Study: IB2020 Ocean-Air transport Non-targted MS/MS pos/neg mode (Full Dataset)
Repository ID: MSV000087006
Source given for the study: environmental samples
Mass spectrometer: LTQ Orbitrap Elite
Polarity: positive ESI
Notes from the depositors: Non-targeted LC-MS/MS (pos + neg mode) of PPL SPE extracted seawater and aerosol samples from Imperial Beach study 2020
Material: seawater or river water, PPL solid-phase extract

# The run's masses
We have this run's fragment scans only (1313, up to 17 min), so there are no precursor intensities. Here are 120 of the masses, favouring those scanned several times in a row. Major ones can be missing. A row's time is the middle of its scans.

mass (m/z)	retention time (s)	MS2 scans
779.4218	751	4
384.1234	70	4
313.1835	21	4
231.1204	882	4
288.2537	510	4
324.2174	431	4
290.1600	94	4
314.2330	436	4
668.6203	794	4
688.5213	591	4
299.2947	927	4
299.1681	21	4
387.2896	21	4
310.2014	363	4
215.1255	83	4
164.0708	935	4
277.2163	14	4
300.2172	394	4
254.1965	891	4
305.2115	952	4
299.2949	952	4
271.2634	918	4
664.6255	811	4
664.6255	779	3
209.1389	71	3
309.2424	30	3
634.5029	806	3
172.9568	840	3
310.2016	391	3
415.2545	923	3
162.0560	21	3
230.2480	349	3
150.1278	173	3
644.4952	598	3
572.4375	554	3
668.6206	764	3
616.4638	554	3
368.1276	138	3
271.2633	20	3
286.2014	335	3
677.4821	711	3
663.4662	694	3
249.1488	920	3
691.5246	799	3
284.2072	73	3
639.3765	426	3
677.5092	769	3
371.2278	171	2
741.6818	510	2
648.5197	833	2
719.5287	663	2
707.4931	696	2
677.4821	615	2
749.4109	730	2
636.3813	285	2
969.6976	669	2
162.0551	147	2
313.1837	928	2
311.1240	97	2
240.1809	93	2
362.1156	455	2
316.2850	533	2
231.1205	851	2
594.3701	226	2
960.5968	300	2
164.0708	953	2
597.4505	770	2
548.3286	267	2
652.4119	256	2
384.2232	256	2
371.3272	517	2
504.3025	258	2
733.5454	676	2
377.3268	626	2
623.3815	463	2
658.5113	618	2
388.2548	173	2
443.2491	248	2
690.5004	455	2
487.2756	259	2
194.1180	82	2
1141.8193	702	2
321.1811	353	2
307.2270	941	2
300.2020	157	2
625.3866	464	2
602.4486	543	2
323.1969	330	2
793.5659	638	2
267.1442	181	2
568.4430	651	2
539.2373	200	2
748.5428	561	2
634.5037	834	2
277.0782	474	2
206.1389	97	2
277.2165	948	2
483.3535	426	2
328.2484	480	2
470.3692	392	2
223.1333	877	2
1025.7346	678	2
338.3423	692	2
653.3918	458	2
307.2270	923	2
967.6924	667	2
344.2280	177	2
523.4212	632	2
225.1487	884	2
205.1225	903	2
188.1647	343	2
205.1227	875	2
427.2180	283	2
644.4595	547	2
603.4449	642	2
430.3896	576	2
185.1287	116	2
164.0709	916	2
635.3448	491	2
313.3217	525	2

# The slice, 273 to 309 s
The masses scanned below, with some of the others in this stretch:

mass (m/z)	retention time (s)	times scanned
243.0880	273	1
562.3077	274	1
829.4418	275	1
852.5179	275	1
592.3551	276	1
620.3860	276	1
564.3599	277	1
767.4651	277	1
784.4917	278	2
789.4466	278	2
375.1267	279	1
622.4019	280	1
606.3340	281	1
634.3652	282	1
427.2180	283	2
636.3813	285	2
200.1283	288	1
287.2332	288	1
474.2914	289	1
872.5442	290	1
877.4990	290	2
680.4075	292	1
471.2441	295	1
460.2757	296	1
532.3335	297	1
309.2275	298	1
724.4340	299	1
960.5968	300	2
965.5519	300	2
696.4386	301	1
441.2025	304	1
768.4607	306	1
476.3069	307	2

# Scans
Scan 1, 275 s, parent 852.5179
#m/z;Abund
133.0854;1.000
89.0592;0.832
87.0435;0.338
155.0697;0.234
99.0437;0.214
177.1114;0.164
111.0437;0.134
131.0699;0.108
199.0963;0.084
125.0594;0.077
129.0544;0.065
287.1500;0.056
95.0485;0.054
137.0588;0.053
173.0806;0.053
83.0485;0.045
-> Best ion formula, uncertain: C38H78NO19+. This ion alone may not settle the call. Estimated probability 0.55.
Peak assignments:
- 199.0963: C10H15O4+
- 177.1114: C8H17O4+
- 173.0806: C8H13O4+
- 155.0697: C8H11O3+
- 137.0588: C8H9O2+
- 133.0854: C6H13O3+
- 131.0699: C6H11O3+
- 129.0544: C6H9O3+
- 125.0594: C7H9O2+
- 111.0437: C6H7O2+
- 99.0437: C5H7O2+
- 95.0485: C6H7O+
- 89.0592: C4H9O2+
- 87.0435: C4H7O2+
- 83.0485: C5H7O+

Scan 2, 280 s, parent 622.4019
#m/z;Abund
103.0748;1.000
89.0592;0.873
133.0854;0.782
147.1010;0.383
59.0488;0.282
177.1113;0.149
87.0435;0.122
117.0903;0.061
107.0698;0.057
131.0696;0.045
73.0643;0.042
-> Tentatively COCCOCCOCCOCCOCCOCCOCCOCCOCCOCCOCCOCCOCCO (C27H56O14, [M+NH4]+). Estimated probability 0.64. Class: Organooxygen compounds.
Peak assignments:
- 177.1113: C8H17O4+
- 147.1010: C7H15O3+
- 133.0854: C6H13O3+
- 131.0696: C6H11O3+
- 117.0903: C6H13O2+
- 107.0698: C4H11O3+
- 103.0748: C5H11O2+
- 89.0592: C4H9O2+
- 87.0435: C4H7O2+
- 73.0643: C4H9O+
- 59.0488: C3H7O+
Ranked candidates for C27H56O14 [M+NH4]+:
- 64% COCCOCCOCCOCCOCCOCCOCCOCCOCCOCCOCCOCCOCCO
- 36% none of these

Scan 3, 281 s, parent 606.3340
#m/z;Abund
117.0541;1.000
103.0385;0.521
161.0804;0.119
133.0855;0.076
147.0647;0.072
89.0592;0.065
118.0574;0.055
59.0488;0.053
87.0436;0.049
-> [M+NH4]+ of C25H48O15, probably COC(=O)COCCOCCOCCOCCOCCOCCOCCOCCOCCOCCOCC(=O)O. Estimated probability 0.71. Class: Carboxylic acids and derivatives.
Peak assignments:
- 161.0804: C7H13O4+ (*CCOCCOCC(=O)OC)
- 147.0647: C6H11O4+
- 133.0855: C6H13O3+
- 117.0541: C5H9O3+ (*CCOCC(=O)OC)
- 103.0385: C4H7O3+
- 89.0592: C4H9O2+
- 87.0436: C4H7O2+
- 59.0488: C3H7O+
Ranked candidates for C25H48O15 [M+NH4]+:
- 71% COC(=O)COCCOCCOCCOCCOCCOCCOCCOCCOCCOCCOCC(=O)O
- 29% none of these

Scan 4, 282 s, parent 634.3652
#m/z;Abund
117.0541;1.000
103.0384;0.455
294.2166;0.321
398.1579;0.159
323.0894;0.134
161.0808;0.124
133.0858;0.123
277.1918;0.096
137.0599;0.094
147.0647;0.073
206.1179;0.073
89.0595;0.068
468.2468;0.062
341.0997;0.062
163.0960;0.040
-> Best ion formula, uncertain: C27H56NO15+. Estimated probability 0.58.
Peak assignments:
- 341.0997: C19H17O6+
- 323.0894: C19H15O5+
- 163.0960: C7H15O4+
- 161.0808: C7H13O4+
- 147.0647: C6H11O4+
- 137.0599: C8H9O2+
- 133.0858: C6H13O3+
- 117.0541: C5H9O3+
- 103.0384: C4H7O3+
- 89.0595: C4H9O2+

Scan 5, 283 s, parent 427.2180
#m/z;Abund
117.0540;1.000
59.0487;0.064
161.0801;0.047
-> Tentatively O=C(O)CCOCCOCCOCCOCCOCCOCCOCCC(=O)O (C18H34O11, [M+H]+). This scan alone may not settle the call. Estimated probability 0.60.
Peak assignments:
- 161.0801: C7H13O4+
- 117.0540: C5H9O3+
- 59.0487: C3H7O+
Ranked candidates for C18H34O11 [M+H]+:
- 60% O=C(O)CCOCCOCCOCCOCCOCCOCCOCCC(=O)O
- 40% none of these

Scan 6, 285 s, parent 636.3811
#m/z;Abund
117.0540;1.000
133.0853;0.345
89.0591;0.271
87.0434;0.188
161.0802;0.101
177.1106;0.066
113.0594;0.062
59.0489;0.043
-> [M+NH4]+ of C27H54O15, probably COC(=O)COCCOCCOCCOCCOCCOCCOCCOCCOCCOCCOCCOCCO. Estimated probability 0.73. Class: Carboxylic acids and derivatives.
Peak assignments:
- 177.1106: C8H17O4+ (*CCOCCOCCOCCO)
- 161.0802: C7H13O4+
- 133.0853: C6H13O3+ (*CCOCCOCCO)
- 117.0540: C5H9O3+
- 113.0594: C6H9O2+
- 89.0591: C4H9O2+ (*CCOCCO)
- 87.0434: C4H7O2+
- 59.0489: C3H7O+
Ranked candidates for C27H54O15 [M+NH4]+:
- 73% COC(=O)COCCOCCOCCOCCOCCOCCOCCOCCOCCOCCOCCOCCO
- 6% O=C(O)CCOCCOCCOCCOCCOCCOCCOCCOCCOCCOCCOCCOCCO
- 21% none of these

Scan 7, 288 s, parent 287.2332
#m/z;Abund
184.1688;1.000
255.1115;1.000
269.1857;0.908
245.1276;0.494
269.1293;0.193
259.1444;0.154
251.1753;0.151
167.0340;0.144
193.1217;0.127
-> Best ion formula, uncertain: C15H31N2O3+. This scan alone may not settle the call.

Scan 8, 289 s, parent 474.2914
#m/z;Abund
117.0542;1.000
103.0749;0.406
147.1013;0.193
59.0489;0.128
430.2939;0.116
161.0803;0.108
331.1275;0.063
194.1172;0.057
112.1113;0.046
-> Tentatively COCCOCCOCCOCCOCCOCCOCCOCCOCC(=O)OC (C20H40O11, [M+NH4]+). Estimated probability 0.66. Class: Carboxylic acids and derivatives.
Peak assignments:
- 194.1172: C11H16NO2+
- 161.0803: C7H13O4+
- 147.1013: C7H15O3+
- 117.0542: C5H9O3+
- 103.0749: C5H11O2+
- 59.0489: C3H7O+
Ranked candidates for C20H40O11 [M+NH4]+:
- 66% COCCOCCOCCOCCOCCOCCOCCOCCOCC(=O)OC
- 5% COCCOCCOCCOCCOCCOCCOCCOCCOCCC(=O)O
- 29% none of these

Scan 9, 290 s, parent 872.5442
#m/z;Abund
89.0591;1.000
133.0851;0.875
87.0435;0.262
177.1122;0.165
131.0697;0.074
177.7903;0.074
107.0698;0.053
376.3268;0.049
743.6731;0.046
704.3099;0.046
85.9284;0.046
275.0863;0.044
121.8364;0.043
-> [M+NH4]+ of C38H78O20, probably OCCOCCOCCOCCOCCOCCOCCOCCOCCOCCOCCOCCOCCOCCOCCOCCOCCOCCOCCO. Estimated probability 0.72. Class: Organooxygen compounds.
Peak assignments:
- 177.1122: C8H17O4+ (*CCOCCOCCOCCO)
- 133.0851: C6H13O3+ (*CCOCCOCCO)
- 131.0697: C6H11O3+
- 107.0698: C4H11O3+ (*OCCOCCO)
- 89.0591: C4H9O2+ (*CCOCCO)
- 87.0435: C4H7O2+
Ranked candidates for C38H78O20 [M+NH4]+:
- 72% OCCOCCOCCOCCOCCOCCOCCOCCOCCOCCOCCOCCOCCOCCOCCOCCOCCOCCOCCO
- 28% none of these

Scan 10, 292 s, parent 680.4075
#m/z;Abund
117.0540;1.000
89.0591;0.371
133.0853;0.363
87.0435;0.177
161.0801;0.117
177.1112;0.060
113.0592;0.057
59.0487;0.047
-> Tentatively COC(=O)COCCOCCOCCOCCOCCOCCOCCOCCOCCOCCOCCOCCOCCO (C29H58O16, [M+NH4]+). Estimated probability 0.69. Class: Carboxylic acids and derivatives.
Peak assignments:
- 177.1112: C8H17O4+
- 161.0801: C7H13O4+
- 133.0853: C6H13O3+
- 117.0540: C5H9O3+
- 113.0592: C6H9O2+
- 89.0591: C4H9O2+
- 87.0435: C4H7O2+
- 59.0487: C3H7O+
Ranked candidates for C29H58O16 [M+NH4]+:
- 69% COC(=O)COCCOCCOCCOCCOCCOCCOCCOCCOCCOCCOCCOCCOCCO
- 3% O=C(O)CCOCCOCCOCCOCCOCCOCCOCCOCCOCCOCCOCCOCCOCCO
- 28% none of these

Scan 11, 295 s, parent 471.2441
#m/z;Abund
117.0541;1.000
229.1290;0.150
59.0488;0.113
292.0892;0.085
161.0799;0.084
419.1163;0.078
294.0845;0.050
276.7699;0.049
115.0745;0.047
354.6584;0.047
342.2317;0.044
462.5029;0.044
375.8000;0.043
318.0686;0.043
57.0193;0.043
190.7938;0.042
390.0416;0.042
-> C20H39O12+; most likely C20H38O12 as [M+H]+. No structure assigned. Estimated probability 0.79. Class: Carboxylic acids and derivatives.
Peak assignments:
- 161.0799: C7H13O4+
- 117.0541: C5H9O3+
- 115.0745: C6H11O2+
- 59.0488: C3H7O+
Ranked candidates for C20H38O12 [M+H]+:
- 46% O=C(O)CCOCCOCCOCCOCCOCCOCCOCCOCCC(=O)O
- 10% COC(=O)COCCOCCOCCOCCOCCOCCOCCOCC(=O)OC
- 8% COC(=O)COCCOCCOCCOCCOCCOCCOCCOCCC(=O)O
- 36% none of these

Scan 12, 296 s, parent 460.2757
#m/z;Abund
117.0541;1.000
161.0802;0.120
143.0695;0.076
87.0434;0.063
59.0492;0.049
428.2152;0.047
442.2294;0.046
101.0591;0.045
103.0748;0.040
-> C19H42NO11+; most likely C19H38O11 as [M+NH4]+. No structure assigned. Estimated probability 0.97. Class: Carboxylic acids and derivatives.
Peak assignments:
- 161.0802: C7H13O4+
- 143.0695: C7H11O3+
- 117.0541: C5H9O3+
- 103.0748: C5H11O2+
- 101.0591: C5H9O2+
- 87.0434: C4H7O2+
- 59.0492: C3H7O+
Ranked candidates for C19H38O11 [M+NH4]+:
- 16% COC(=O)COCCOCCOCCOCCOCCOCCOCCOCCO
- 6% O=C(O)CCOCCOCCOCCOCCOCCOCCOCCOCCO
- 78% none of these

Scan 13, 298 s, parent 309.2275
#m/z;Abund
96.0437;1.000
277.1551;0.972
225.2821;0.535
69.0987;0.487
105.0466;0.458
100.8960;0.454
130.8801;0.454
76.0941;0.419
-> The ion is C15H33O6+. This scan alone may not settle the call.

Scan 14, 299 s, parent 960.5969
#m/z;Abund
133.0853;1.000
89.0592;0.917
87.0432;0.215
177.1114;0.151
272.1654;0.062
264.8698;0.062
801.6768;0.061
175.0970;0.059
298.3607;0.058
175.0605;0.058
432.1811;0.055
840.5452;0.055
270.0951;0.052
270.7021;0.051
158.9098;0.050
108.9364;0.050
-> [M+NH4]+ of C42H86O22, probably OCCOCCOCCOCCOCCOCCOCCOCCOCCOCCOCCOCCOCCOCCOCCOCCOCCOCCOCCOCCOCCO. Estimated probability 0.75. Class: Organooxygen compounds.
Peak assignments:
- 177.1114: C8H17O4+ (*CCOCCOCCOCCO)
- 133.0853: C6H13O3+ (*CCOCCOCCO)
- 89.0592: C4H9O2+ (*CCOCCO)
- 87.0432: C4H7O2+
Ranked candidates for C42H86O22 [M+NH4]+:
- 75% OCCOCCOCCOCCOCCOCCOCCOCCOCCOCCOCCOCCOCCOCCOCCOCCOCCOCCOCCOCCOCCO
- 25% none of these

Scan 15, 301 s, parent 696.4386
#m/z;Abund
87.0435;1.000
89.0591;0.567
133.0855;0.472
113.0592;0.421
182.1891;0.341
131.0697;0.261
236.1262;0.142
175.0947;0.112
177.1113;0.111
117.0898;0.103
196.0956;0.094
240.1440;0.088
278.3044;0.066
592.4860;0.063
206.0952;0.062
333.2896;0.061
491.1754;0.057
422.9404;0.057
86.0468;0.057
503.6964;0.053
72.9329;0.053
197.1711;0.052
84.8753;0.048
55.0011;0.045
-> Best ion formula, uncertain: C30H66NO16+. Estimated probability 0.75.
Peak assignments:
- 240.1440: C9H22NO6+
- 206.0952: C15H12N+
- 196.0956: C10H14NO3+
- 182.1891: C12H24N+
- 177.1113: C8H17O4+
- 133.0855: C6H13O3+
- 131.0697: C6H11O3+
- 117.0898: C6H13O2+
- 113.0592: C6H9O2+
- 89.0591: C4H9O2+
- 87.0435: C4H7O2+

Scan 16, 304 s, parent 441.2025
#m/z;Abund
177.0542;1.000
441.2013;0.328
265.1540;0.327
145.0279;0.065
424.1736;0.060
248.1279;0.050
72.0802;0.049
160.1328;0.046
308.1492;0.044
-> C24H29N2O6+; most likely C24H28N2O6 as [M+H]+. No structure assigned. Estimated probability 0.98. Class: Cinnamic acids and derivatives.
Peak assignments:
- 441.2013: precursor
- 424.1736: C24H26NO6+ (loss of NH3)
- 308.1492: C16H22NO5+
- 265.1540: C14H21N2O3+
- 248.1279: C14H18NO3+
- 177.0542: C10H9O3+
- 160.1328: C8H18NO2+
- 145.0279: C9H5O2+
- 72.0802: C4H10N+

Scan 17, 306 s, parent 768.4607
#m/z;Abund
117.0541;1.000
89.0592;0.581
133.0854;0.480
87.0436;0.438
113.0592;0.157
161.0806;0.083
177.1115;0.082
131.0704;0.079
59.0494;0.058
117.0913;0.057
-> Tentatively COC(=O)COCCOCCOCCOCCOCCOCCOCCOCCOCCOCCOCCOCCOCCOCCOCCO (C33H66O18, [M+NH4]+). Estimated probability 0.51. Class: Carboxylic acids and derivatives.
Peak assignments:
- 177.1115: C8H17O4+
- 161.0806: C7H13O4+
- 133.0854: C6H13O3+
- 131.0704: C6H11O3+
- 117.0913: C6H13O2+
- 117.0541: C5H9O3+
- 113.0592: C6H9O2+
- 89.0592: C4H9O2+
- 87.0436: C4H7O2+
- 59.0494: C3H7O+
Ranked candidates for C33H66O18 [M+NH4]+:
- 51% COC(=O)COCCOCCOCCOCCOCCOCCOCCOCCOCCOCCOCCOCCOCCOCCOCCO
- 9% O=C(O)CCOCCOCCOCCOCCOCCOCCOCCOCCOCCOCCOCCOCCOCCOCCOCCO
- 40% none of these

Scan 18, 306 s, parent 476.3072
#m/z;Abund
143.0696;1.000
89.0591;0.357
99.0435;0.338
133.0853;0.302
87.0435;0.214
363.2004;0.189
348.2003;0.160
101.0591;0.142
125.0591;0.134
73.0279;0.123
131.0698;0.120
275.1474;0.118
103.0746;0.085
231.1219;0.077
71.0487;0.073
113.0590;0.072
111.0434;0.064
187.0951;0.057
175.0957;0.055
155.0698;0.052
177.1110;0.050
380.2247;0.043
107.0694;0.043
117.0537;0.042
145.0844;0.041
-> C20H46NO11+; most likely C20H42O11 as [M+NH4]+. No structure assigned. Estimated probability 0.81.
Peak assignments:
- 363.2004: C17H31O8+
- 231.1219: C11H19O5+
- 187.0951: C9H15O4+
- 177.1110: C8H17O4+
- 175.0957: C8H15O4+
- 155.0698: C8H11O3+
- 145.0844: C7H13O3+
- 143.0696: C7H11O3+
- 133.0853: C6H13O3+
- 131.0698: C6H11O3+
- 125.0591: C7H9O2+
- 117.0537: C5H9O3+
- 113.0590: C6H9O2+
- 111.0434: C6H7O2+
- 107.0694: C4H11O3+
- 103.0746: C5H11O2+
- 101.0591: C5H9O2+
- 99.0435: C5H7O2+
- 89.0591: C4H9O2+
- 87.0435: C4H7O2+
- 73.0279: C3H5O2+
- 71.0487: C4H7O+
Ranked candidates for C20H42O11 [M+NH4]+:
- 12% decaethylene glycol, OCCOCCOCCOCCOCCOCCOCCOCCOCCOCCO
- 88% none of these

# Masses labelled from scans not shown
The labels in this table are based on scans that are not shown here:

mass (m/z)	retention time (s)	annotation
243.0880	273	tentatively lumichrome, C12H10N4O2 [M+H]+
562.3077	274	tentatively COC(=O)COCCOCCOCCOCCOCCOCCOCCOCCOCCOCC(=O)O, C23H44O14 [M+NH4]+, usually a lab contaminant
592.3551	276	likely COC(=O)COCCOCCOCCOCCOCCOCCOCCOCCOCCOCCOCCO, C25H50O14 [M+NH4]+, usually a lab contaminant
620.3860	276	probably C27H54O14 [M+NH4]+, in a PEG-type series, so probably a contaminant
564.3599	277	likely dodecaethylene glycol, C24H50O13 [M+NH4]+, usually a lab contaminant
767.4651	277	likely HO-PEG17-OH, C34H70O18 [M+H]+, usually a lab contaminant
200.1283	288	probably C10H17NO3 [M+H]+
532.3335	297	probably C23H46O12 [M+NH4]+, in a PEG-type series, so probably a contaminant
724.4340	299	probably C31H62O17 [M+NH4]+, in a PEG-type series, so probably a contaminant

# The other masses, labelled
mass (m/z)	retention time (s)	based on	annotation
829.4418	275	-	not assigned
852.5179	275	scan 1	tentatively C38H78NO19+
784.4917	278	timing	probably [M+NH4]+ of the molecule that gives 767.4651 (likely HO-PEG17-OH), usually a lab contaminant
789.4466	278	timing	probably [M+Na]+ of the molecule that gives 767.4651 (likely HO-PEG17-OH), usually a lab contaminant
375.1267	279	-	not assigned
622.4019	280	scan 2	tentatively COCCOCCOCCOCCOCCOCCOCCOCCOCCOCCOCCOCCOCCO, C27H56O14 [M+NH4]+, usually a lab contaminant
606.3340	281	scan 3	likely COC(=O)COCCOCCOCCOCCOCCOCCOCCOCCOCCOCCOCC(=O)O, C25H48O15 [M+NH4]+, usually a lab contaminant
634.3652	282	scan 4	tentatively C27H56NO15+
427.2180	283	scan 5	tentatively O=C(O)CCOCCOCCOCCOCCOCCOCCOCCC(=O)O, C18H34O11 [M+H]+, usually a lab contaminant
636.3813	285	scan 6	likely COC(=O)COCCOCCOCCOCCOCCOCCOCCOCCOCCOCCOCCOCCO, C27H54O15 [M+NH4]+, usually a lab contaminant
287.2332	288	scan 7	tentatively C15H31N2O3+
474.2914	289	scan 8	tentatively COCCOCCOCCOCCOCCOCCOCCOCCOCC(=O)OC, C20H40O11 [M+NH4]+, usually a lab contaminant
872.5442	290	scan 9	likely OCCOCCOCCOCCOCCOCCOCCOCCOCCOCCOCCOCCOCCOCCOCCOCCOCCOCCOCCO, C38H78O20 [M+NH4]+, usually a lab contaminant
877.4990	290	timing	probably [M+Na]+ of the molecule that gives 872.5442 (C38H78O20), usually a lab contaminant
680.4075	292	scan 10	tentatively COC(=O)COCCOCCOCCOCCOCCOCCOCCOCCOCCOCCOCCOCCOCCO, C29H58O16 [M+NH4]+, usually a lab contaminant
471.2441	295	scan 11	probably C20H38O12 [M+H]+
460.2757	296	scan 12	probably C19H38O11 [M+NH4]+
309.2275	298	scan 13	probably C15H33O6+
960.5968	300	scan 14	likely OCCOCCOCCOCCOCCOCCOCCOCCOCCOCCOCCOCCOCCOCCOCCOCCOCCOCCOCCOCCOCCO, C42H86O22 [M+NH4]+, usually a lab contaminant
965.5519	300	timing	probably [M+Na]+ of the molecule that gives 960.5968 (C42H86O22), usually a lab contaminant
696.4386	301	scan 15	tentatively C30H66NO16+
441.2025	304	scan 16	probably C24H28N2O6 [M+H]+
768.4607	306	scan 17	tentatively COC(=O)COCCOCCOCCOCCOCCOCCOCCOCCOCCOCCOCCOCCOCCOCCOCCO, C33H66O18 [M+NH4]+, usually a lab contaminant
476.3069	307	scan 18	probably C20H42O11 [M+NH4]+, in a PEG-type series, so probably a contaminant

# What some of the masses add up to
- At 277 s, 3 masses probably come from one molecule, likely HO-PEG17-OH (C34H70O18), usually a lab contaminant: 767.4651 [M+H]+, 789.4466 [M+Na]+ and 784.4917 [M+NH4]+.
- At 290 s, 2 masses probably come from one molecule, likely OCCOCCOCCOCCOCCOCCOCCOCCOCCOCCOCCOCCOCCOCCOCCOCCOCCOCCOCCO (C38H78O20), usually a lab contaminant: 872.5442 [M+NH4]+ and 877.4990 [M+Na]+.
- At 300 s, 2 masses probably come from one molecule, likely OCCOCCOCCOCCOCCOCCOCCOCCOCCOCCOCCOCCOCCOCCOCCOCCOCCOCCOCCOCCOCCO (C42H86O22), usually a lab contaminant: 960.5968 [M+NH4]+ and 965.5519 [M+Na]+.